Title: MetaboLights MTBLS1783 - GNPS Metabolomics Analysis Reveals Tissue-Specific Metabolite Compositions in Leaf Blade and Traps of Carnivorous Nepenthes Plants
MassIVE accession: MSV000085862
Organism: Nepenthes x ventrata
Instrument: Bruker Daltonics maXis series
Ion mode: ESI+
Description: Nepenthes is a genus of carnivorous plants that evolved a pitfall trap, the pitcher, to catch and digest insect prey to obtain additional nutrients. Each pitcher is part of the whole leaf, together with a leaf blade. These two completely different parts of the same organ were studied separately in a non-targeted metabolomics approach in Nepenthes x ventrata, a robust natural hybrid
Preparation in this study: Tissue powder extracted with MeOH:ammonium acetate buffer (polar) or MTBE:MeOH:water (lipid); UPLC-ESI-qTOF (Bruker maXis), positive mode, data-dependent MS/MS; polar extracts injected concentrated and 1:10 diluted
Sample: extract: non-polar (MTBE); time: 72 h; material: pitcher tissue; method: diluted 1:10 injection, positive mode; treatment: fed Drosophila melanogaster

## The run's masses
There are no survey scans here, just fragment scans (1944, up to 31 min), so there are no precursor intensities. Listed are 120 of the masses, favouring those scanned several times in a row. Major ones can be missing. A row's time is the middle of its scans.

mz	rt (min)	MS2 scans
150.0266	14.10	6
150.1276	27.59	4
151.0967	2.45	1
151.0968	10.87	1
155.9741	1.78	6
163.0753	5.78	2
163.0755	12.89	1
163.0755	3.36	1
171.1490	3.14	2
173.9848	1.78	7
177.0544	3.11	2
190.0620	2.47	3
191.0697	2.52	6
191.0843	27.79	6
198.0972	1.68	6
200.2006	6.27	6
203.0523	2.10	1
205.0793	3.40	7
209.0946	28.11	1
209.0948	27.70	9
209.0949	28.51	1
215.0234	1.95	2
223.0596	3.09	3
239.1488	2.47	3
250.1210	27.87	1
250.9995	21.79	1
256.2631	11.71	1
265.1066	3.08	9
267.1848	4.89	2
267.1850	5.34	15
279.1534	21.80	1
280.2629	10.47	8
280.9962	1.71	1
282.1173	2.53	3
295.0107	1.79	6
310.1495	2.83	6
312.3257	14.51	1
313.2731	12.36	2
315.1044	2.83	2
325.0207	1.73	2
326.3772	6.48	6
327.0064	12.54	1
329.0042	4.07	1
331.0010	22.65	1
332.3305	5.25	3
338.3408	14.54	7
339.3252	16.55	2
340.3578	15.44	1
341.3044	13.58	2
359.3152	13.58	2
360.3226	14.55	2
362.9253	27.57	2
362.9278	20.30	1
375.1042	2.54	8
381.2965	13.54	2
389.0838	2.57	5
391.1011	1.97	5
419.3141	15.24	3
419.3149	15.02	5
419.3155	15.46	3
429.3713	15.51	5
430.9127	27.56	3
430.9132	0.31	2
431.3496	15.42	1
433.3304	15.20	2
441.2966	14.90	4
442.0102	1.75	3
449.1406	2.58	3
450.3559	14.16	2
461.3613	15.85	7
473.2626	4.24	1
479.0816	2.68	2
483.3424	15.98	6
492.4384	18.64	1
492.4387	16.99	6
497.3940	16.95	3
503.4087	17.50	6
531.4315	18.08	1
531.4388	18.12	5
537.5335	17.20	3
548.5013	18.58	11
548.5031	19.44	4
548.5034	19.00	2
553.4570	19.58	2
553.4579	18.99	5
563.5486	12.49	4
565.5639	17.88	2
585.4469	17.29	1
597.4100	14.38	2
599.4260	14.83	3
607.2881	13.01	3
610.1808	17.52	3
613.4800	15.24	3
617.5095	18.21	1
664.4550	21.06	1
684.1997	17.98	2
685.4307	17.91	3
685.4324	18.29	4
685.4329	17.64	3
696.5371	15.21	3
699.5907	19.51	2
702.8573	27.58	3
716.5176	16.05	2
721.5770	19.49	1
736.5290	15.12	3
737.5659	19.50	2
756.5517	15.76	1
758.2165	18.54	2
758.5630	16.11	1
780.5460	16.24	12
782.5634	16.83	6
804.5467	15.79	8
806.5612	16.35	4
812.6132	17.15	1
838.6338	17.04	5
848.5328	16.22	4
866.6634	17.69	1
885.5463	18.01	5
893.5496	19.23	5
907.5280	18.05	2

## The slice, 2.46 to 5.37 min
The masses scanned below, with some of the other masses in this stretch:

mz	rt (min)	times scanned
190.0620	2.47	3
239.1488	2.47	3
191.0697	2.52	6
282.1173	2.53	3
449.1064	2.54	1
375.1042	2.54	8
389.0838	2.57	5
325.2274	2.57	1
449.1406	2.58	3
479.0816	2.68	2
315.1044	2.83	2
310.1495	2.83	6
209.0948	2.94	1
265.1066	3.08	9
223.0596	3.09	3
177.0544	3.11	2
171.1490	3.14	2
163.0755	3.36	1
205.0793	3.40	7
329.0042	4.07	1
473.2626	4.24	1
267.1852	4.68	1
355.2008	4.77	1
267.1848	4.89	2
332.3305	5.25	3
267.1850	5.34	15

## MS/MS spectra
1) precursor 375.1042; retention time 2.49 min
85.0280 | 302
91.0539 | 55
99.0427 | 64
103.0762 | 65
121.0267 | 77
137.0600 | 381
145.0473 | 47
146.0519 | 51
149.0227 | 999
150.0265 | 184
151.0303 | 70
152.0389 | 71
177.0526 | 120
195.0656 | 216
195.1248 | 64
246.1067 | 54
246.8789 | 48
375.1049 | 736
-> Tentative composition C17H20NaO8+. This scan alone may not settle the call.
Assigned peaks:
m/z 85.0280 C4H5O2+
m/z 91.0539 C7H7+
m/z 99.0427 C5H7O2+
m/z 103.0762 C5H11O2+
m/z 121.0267 C5H6NaO2+
m/z 137.0600 C8H9O2+
m/z 145.0473 C4H10NaO4+
m/z 149.0227 C8H5O3+
m/z 177.0526 C8H10NaO3+
m/z 195.0656 C10H11O4+

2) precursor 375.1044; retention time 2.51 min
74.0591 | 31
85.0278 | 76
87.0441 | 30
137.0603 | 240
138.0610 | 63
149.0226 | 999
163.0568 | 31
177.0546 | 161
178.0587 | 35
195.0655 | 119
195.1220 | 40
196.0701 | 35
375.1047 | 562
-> Tentative composition C17H20NaO8+. This scan alone may not settle the call.
Assigned peaks:
m/z 85.0278 C4H5O2+
m/z 137.0603 C8H9O2+
m/z 149.0226 C8H5O3+
m/z 177.0546 C10H9O3+
m/z 195.0655 C10H11O4+
m/z 375.1047 precursor

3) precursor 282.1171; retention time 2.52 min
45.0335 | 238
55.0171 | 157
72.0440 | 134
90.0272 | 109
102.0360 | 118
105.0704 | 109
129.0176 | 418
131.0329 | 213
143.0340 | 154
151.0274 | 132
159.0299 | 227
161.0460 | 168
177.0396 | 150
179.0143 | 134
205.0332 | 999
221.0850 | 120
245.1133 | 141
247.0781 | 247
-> Tentative composition C11H16N5O4+. The call may need more than this one scan.
Candidates for C11H15N5O4 [M+H]+, with the chance of each:
N6-Methyladenosine, CNc1ncnc2c1ncn2C1OC(CO)C(O)C1O 15%
1-Methyladenosine, Cn1cnc2c(ncn2C2OC(CO)C(O)C2O)c1=N 6%
other 79%
Assigned peaks:
m/z 45.0335 C2H5O+
m/z 55.0171 C3H3O+
m/z 72.0440 C3H6NO+
m/z 105.0704 C8H9+
m/z 129.0176 C5H5O4+
m/z 131.0329 C5H7O4+
m/z 159.0299 C9H5NO2+•
m/z 161.0460 C7H5N4O+
m/z 177.0396 C7H5N4O2+

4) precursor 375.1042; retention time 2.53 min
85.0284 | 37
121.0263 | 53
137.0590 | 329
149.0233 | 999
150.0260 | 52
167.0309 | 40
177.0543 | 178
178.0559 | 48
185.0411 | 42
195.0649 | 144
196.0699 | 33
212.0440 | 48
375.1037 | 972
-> Tentative composition C17H20NaO8+. This scan alone may not settle the call.
Assigned peaks:
m/z 121.0263 C5H6NaO2+
m/z 137.0590 C8H9O2+
m/z 149.0233 C8H5O3+
m/z 177.0543 C10H9O3+
m/z 185.0411 C6H10NaO5+
m/z 195.0649 C10H11O4+
m/z 375.1037 precursor

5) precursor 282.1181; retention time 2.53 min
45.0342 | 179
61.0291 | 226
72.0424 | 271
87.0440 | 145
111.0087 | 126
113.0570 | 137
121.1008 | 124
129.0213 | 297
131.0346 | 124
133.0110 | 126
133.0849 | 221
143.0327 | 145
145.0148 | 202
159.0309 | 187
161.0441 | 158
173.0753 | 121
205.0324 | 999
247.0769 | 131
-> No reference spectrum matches. Formula: undetermined. Low-mass fragments fit 87.0440 C4H7O2+, 61.0291 C2H5O2+, 45.0342 C2H5O+.

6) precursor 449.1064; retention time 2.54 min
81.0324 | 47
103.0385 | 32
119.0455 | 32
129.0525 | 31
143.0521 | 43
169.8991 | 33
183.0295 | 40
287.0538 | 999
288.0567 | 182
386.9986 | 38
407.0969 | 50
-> The ion is C21H21O11+. Likely class: Flavonoids.
Assigned peaks:
m/z 81.0324 C5H5O+
m/z 183.0295 C8H7O5+
m/z 287.0538 C15H11O6+
m/z 407.0969 C19H19O10+

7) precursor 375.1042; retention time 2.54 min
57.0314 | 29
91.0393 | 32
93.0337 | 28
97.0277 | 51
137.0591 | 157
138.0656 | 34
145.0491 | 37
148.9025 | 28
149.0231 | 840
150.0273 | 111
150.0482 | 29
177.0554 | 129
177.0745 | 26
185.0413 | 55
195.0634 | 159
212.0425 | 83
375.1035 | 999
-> Tentative composition C17H20NaO8+. This scan alone may not settle the call.
Assigned peaks:
m/z 97.0277 C5H5O2+
m/z 137.0591 C8H9O2+
m/z 145.0491 C6H9O4+
m/z 149.0231 C8H5O3+
m/z 177.0554 C10H9O3+
m/z 185.0413 C6H10NaO5+
m/z 375.1035 precursor

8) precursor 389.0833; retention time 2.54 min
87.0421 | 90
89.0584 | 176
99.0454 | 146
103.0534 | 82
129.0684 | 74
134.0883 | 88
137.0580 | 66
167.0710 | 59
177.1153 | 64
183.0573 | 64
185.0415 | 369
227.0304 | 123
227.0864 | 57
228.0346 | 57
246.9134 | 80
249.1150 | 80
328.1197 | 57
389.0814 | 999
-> The ion is C17H18NaO9+. This scan alone may not settle the call.

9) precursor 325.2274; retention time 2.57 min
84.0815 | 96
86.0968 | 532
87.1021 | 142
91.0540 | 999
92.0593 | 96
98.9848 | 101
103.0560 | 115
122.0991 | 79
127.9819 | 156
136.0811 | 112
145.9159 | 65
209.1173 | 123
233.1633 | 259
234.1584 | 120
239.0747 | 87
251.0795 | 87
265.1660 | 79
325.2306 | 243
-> The ion is C21H29N2O+. This scan alone may not settle the call.
Assigned peaks:
m/z 84.0815 C5H10N+
m/z 86.0968 C5H12N+
m/z 91.0540 C7H7+
m/z 233.1633 C14H21N2O+

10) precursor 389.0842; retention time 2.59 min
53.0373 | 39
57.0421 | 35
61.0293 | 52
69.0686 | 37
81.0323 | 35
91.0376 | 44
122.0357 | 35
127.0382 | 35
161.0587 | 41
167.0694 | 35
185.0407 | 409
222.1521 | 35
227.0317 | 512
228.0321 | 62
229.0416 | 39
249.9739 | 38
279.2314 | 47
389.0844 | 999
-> Likely formula C17H18O9 ([M+Na]+, ion C17H18NaO9+).
Assigned peaks:
m/z 61.0293 C2H5O2+
m/z 69.0686 C5H9+
m/z 81.0323 C5H5O+
m/z 91.0376 C3H7O3+
m/z 127.0382 C6H7O3+
m/z 161.0587 C10H9O2+
m/z 167.0694 C9H11O3+
m/z 185.0407 C6H10NaO5+
m/z 227.0317 C11H8NaO4+
m/z 389.0844 precursor

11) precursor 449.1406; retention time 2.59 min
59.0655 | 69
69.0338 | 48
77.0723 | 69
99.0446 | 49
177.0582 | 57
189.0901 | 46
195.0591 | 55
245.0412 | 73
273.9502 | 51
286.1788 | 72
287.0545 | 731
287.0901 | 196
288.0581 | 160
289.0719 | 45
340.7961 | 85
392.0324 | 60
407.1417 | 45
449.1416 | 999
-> Tentative composition C20H26NaO10+. This scan alone may not settle the call.

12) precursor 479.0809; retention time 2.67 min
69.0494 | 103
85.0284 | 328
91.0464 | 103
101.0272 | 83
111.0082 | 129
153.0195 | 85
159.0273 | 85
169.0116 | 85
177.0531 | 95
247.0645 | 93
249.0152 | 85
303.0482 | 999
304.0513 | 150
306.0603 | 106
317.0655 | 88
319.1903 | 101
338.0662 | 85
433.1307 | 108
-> [M+H]+ of C21H18O13; a weak lead is Quercetin-3-O-glucuronide, O=C(O)C1OC(Oc2c(-c3ccc(O)c(O)c3)oc3cc(O)cc(O)c3c2=O)C(O)C(O)C1O or something close to it. Likely class: Flavonoids.
Candidates for C21H18O13 [M+H]+, with the chance of each:
Quercetin-3-O-glucuronide, O=C(O)C1OC(Oc2c(-c3ccc(O)c(O)c3)oc3cc(O)cc(O)c3c2=O)C(O)C(O)C1O 29%
other 71%
Assigned peaks:
m/z 85.0284 C4H5O2+
m/z 111.0082 C5H3O3+
m/z 159.0273 C6H7O5+
m/z 169.0116 C7H5O5+
m/z 177.0531 C10H9O3+
m/z 303.0482 C15H11O7+
m/z 317.0655 C16H13O7+

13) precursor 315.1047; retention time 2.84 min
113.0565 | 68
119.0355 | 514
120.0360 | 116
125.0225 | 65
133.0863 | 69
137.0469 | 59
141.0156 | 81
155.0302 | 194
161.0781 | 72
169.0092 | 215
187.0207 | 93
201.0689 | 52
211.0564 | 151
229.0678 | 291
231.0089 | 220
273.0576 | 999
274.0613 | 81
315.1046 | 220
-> Likely formula C12H20O8 ([M+Na]+, ion C12H20NaO8+). This ion alone may not settle the call.
Assigned peaks:
m/z 113.0565 C4H10NaO2+
m/z 125.0225 C6H5O3+
m/z 133.0863 C6H13O3+
m/z 141.0156 C4H6NaO4+
m/z 155.0302 C5H8NaO4+
m/z 169.0092 C5H6NaO5+
m/z 187.0207 C5H8NaO6+
m/z 211.0564 C8H12NaO5+
m/z 229.0678 C8H14NaO6+
m/z 231.0089 C6H8NaO8+
m/z 273.0576 C9H14NaO8+
m/z 315.1046 precursor

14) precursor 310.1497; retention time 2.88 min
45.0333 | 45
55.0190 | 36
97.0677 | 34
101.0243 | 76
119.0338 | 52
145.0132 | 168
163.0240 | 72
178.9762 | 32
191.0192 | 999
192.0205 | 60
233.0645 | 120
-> Comes out with scan 13, and together they fit one molecule, C12H20O8, as [M+Na]+ there and [M+NH4]+ here. So this ion is probably C12H24NO8+.

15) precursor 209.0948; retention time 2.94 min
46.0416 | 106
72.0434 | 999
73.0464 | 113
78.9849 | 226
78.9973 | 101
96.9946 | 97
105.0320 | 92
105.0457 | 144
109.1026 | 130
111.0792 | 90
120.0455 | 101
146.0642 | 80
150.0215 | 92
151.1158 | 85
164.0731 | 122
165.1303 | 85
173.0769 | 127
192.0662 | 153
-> Likely formula C7H16N2O3S ([M+H]+, ion C7H17N2O3S+).
Assigned peaks:
m/z 72.0434 C3H6NO+
m/z 78.9849 CH3O2S+
m/z 96.9946 CH5O3S+
m/z 105.0320 C7H5O+
m/z 105.0457 C6H5N2+
m/z 111.0792 C7H11O+
m/z 146.0642 C6H12NOS+
m/z 150.0215 C4H8NO3S+
m/z 164.0731 C6H14NO2S+

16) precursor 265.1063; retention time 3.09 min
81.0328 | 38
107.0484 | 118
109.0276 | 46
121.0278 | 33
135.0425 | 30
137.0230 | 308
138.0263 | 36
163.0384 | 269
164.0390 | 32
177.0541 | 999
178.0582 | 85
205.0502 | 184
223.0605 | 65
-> Likely formula C14H16O5 ([M+H]+, ion C14H17O5+).
Assigned peaks:
m/z 107.0484 C7H7O+
m/z 109.0276 C6H5O2+
m/z 137.0230 C7H5O3+
m/z 163.0384 C9H7O3+
m/z 177.0541 C10H9O3+
m/z 205.0502 C11H9O4+
m/z 223.0605 C11H11O5+

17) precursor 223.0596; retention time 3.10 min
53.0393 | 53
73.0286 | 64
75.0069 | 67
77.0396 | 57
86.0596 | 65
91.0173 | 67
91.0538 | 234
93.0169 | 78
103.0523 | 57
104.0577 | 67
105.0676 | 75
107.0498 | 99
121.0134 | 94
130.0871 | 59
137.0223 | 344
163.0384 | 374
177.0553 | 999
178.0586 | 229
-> Likely formula C11H10O5 ([M+H]+, ion C11H11O5+).
Assigned peaks:
m/z 53.0393 C4H5+
m/z 73.0286 C3H5O2+
m/z 75.0069 C2H3O3+
m/z 91.0538 C7H7+
m/z 93.0169 C2H5O4+
m/z 107.0498 C7H7O+
m/z 121.0134 C3H5O5+
m/z 137.0223 C7H5O3+
m/z 163.0384 C9H7O3+
m/z 177.0553 C10H9O3+

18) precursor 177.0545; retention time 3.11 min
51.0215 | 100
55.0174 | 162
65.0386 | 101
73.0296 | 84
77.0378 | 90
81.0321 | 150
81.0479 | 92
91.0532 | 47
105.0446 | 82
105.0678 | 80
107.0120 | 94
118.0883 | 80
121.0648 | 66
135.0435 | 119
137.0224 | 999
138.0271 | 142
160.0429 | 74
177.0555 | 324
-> The ion is C10H9O3+.
Assigned peaks:
m/z 55.0174 C3H3O+
m/z 65.0386 C5H5+
m/z 77.0378 C6H5+
m/z 81.0321 C5H5O+
m/z 91.0532 C7H7+
m/z 121.0648 C8H9O+
m/z 135.0435 C8H7O2+
m/z 137.0224 C7H5O3+
m/z 177.0555 precursor

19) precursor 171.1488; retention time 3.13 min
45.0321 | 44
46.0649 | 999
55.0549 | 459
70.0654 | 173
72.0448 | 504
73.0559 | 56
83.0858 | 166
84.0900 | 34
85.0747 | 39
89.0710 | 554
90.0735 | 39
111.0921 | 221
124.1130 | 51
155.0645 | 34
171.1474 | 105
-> 3-Cyclohexyl-1,1-dimethylurea, CN(C)C(=O)NC1CCCCC1 or a close isomer (C9H18N2O, [M+H]+). Likely class: Organic carbonic acids and derivatives.
Candidates for C9H18N2O [M+H]+, with the chance of each:
3-Cyclohexyl-1,1-dimethylurea, CN(C)C(=O)NC1CCCCC1 45%
other 55%
Assigned peaks:
m/z 45.0321 C2H5O+
m/z 46.0649 C2H8N+
m/z 55.0549 C4H7+
m/z 70.0654 C4H8N+
m/z 72.0448 C3H6NO+
m/z 83.0858 C6H11+
m/z 89.0710 C3H9N2O+
m/z 111.0921 C6H11N2+
m/z 171.1474 precursor

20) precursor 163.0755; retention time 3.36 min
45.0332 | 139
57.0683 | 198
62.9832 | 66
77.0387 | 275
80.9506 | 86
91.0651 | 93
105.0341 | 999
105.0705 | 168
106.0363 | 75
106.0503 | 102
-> Likely formula C10H10O2 ([M+H]+, ion C10H11O2+).
Candidates for C10H10O2 [M+H]+, with the chance of each:
Benzoylacetone, CC(=O)CC(=O)c1ccccc1 44%
1-(7-methoxycyclohepta-1,3,4,6-tetraen-1-yl)ethanone, COC1=CC=C=CC=C1C(C)=O 13%
1-phenylbutane-1,2-dione, CCC(=O)C(=O)c1ccccc1 5%
Allyl benzoate, C=CCOC(=O)c1ccccc1 4%
other 34%
Assigned peaks:
m/z 45.0332 C2H5O+
m/z 77.0387 C6H5+
m/z 105.0341 C7H5O+
m/z 105.0705 C8H9+

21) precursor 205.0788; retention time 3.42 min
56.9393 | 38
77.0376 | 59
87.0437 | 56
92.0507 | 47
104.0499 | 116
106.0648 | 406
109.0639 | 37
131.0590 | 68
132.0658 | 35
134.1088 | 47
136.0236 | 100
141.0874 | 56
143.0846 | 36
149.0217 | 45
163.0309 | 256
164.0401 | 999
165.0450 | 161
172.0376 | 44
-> Likely formula C11H12N2S ([M+H]+, ion C11H13N2S+).
Candidates for C11H12N2S [M+H]+, with the chance of each:
6-methyl-2-prop-2-enylsulfanyl-1H-benzimidazole, C=CCSc1nc2ccc(C)cc2[nH]1 38%
4-methyl-2-prop-2-enylsulfanyl-1H-benzimidazole, C=CCSc1nc2c(C)cccc2[nH]1 4%
other 58%
Assigned peaks:
m/z 77.0376 C6H5+
m/z 104.0499 C7H6N+
m/z 106.0648 C7H8N+
m/z 131.0590 C8H7N2+
m/z 163.0309 C8H7N2S+
m/z 164.0401 C8H8N2S+•

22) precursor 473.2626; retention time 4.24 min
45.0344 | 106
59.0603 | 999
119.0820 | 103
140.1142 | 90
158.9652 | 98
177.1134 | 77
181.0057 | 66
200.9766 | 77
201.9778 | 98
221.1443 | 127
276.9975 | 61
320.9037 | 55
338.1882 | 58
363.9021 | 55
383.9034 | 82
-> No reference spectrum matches. Formula: undetermined. Low-mass fragments fit 59.0603 C2H7N2+, 45.0344 C2H5O+.

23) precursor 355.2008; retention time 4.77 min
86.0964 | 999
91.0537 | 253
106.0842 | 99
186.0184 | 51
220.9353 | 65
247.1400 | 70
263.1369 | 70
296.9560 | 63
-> The ion is C21H27N2O3+.
Assigned peaks:
m/z 86.0964 C5H12N+
m/z 91.0537 C7H7+
m/z 263.1369 C14H19N2O3+

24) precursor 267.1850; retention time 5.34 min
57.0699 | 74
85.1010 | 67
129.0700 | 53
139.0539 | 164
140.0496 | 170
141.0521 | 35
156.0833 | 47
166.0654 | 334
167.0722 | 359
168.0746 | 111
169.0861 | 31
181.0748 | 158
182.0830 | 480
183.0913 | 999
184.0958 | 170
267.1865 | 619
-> Likely formula C18H22N2 ([M+H]+, ion C18H23N2+).
Assigned peaks:
m/z 57.0699 C4H9+
m/z 85.1010 C6H13+
m/z 129.0700 C10H9+
m/z 139.0539 C11H7+
m/z 140.0496 C10H6N+
m/z 166.0654 C12H8N+
m/z 167.0722 C12H9N+•
m/z 181.0748 C12H9N2+
m/z 182.0830 C12H10N2+•
m/z 183.0913 C12H11N2+
m/z 267.1865 precursor

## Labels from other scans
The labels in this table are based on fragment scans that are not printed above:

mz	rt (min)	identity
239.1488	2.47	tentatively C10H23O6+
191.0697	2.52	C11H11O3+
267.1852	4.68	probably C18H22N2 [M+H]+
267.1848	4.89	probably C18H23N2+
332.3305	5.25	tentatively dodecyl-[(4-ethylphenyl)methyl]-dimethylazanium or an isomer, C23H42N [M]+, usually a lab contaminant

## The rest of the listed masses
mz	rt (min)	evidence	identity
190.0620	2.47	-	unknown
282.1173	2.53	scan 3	tentatively C11H16N5O4+
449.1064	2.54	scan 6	C21H21O11+
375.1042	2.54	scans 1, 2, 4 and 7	tentatively C17H20NaO8+
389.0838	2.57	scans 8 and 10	probably C17H18O9 [M+Na]+
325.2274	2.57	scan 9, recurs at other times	probably C21H29N2O+ (perhaps background, or a peak's tail)
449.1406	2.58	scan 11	tentatively C20H26NaO10+
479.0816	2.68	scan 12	tentatively Quercetin-3-O-glucuronide or an isomer, C21H18O13 [M+H]+
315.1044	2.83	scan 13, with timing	probably [M+Na]+ of the molecule that gives 310.1495 (C12H20O8)
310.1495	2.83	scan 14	probably C12H20O8 [M+NH4]+ (the spectrum may be mixed)
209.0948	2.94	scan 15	probably C7H16N2O3S [M+H]+
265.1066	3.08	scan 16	probably C14H16O5 [M+H]+
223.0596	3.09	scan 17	probably C11H10O5 [M+H]+
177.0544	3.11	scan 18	C10H9O3+
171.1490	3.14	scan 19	3-Cyclohexyl-1,1-dimethylurea or an isomer, C9H18N2O [M+H]+
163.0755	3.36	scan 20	probably C10H10O2 [M+H]+
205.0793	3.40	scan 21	probably C11H12N2S [M+H]+
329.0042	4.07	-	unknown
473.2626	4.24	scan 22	unknown
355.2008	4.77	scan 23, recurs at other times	C21H27N2O3+ (perhaps background, or a peak's tail)
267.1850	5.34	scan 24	probably C18H22N2 [M+H]+

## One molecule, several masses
- At 2.83 min, 2 masses probably come from one molecule, C12H20O8: 310.1495 [M+NH4]+ and 315.1044 [M+Na]+.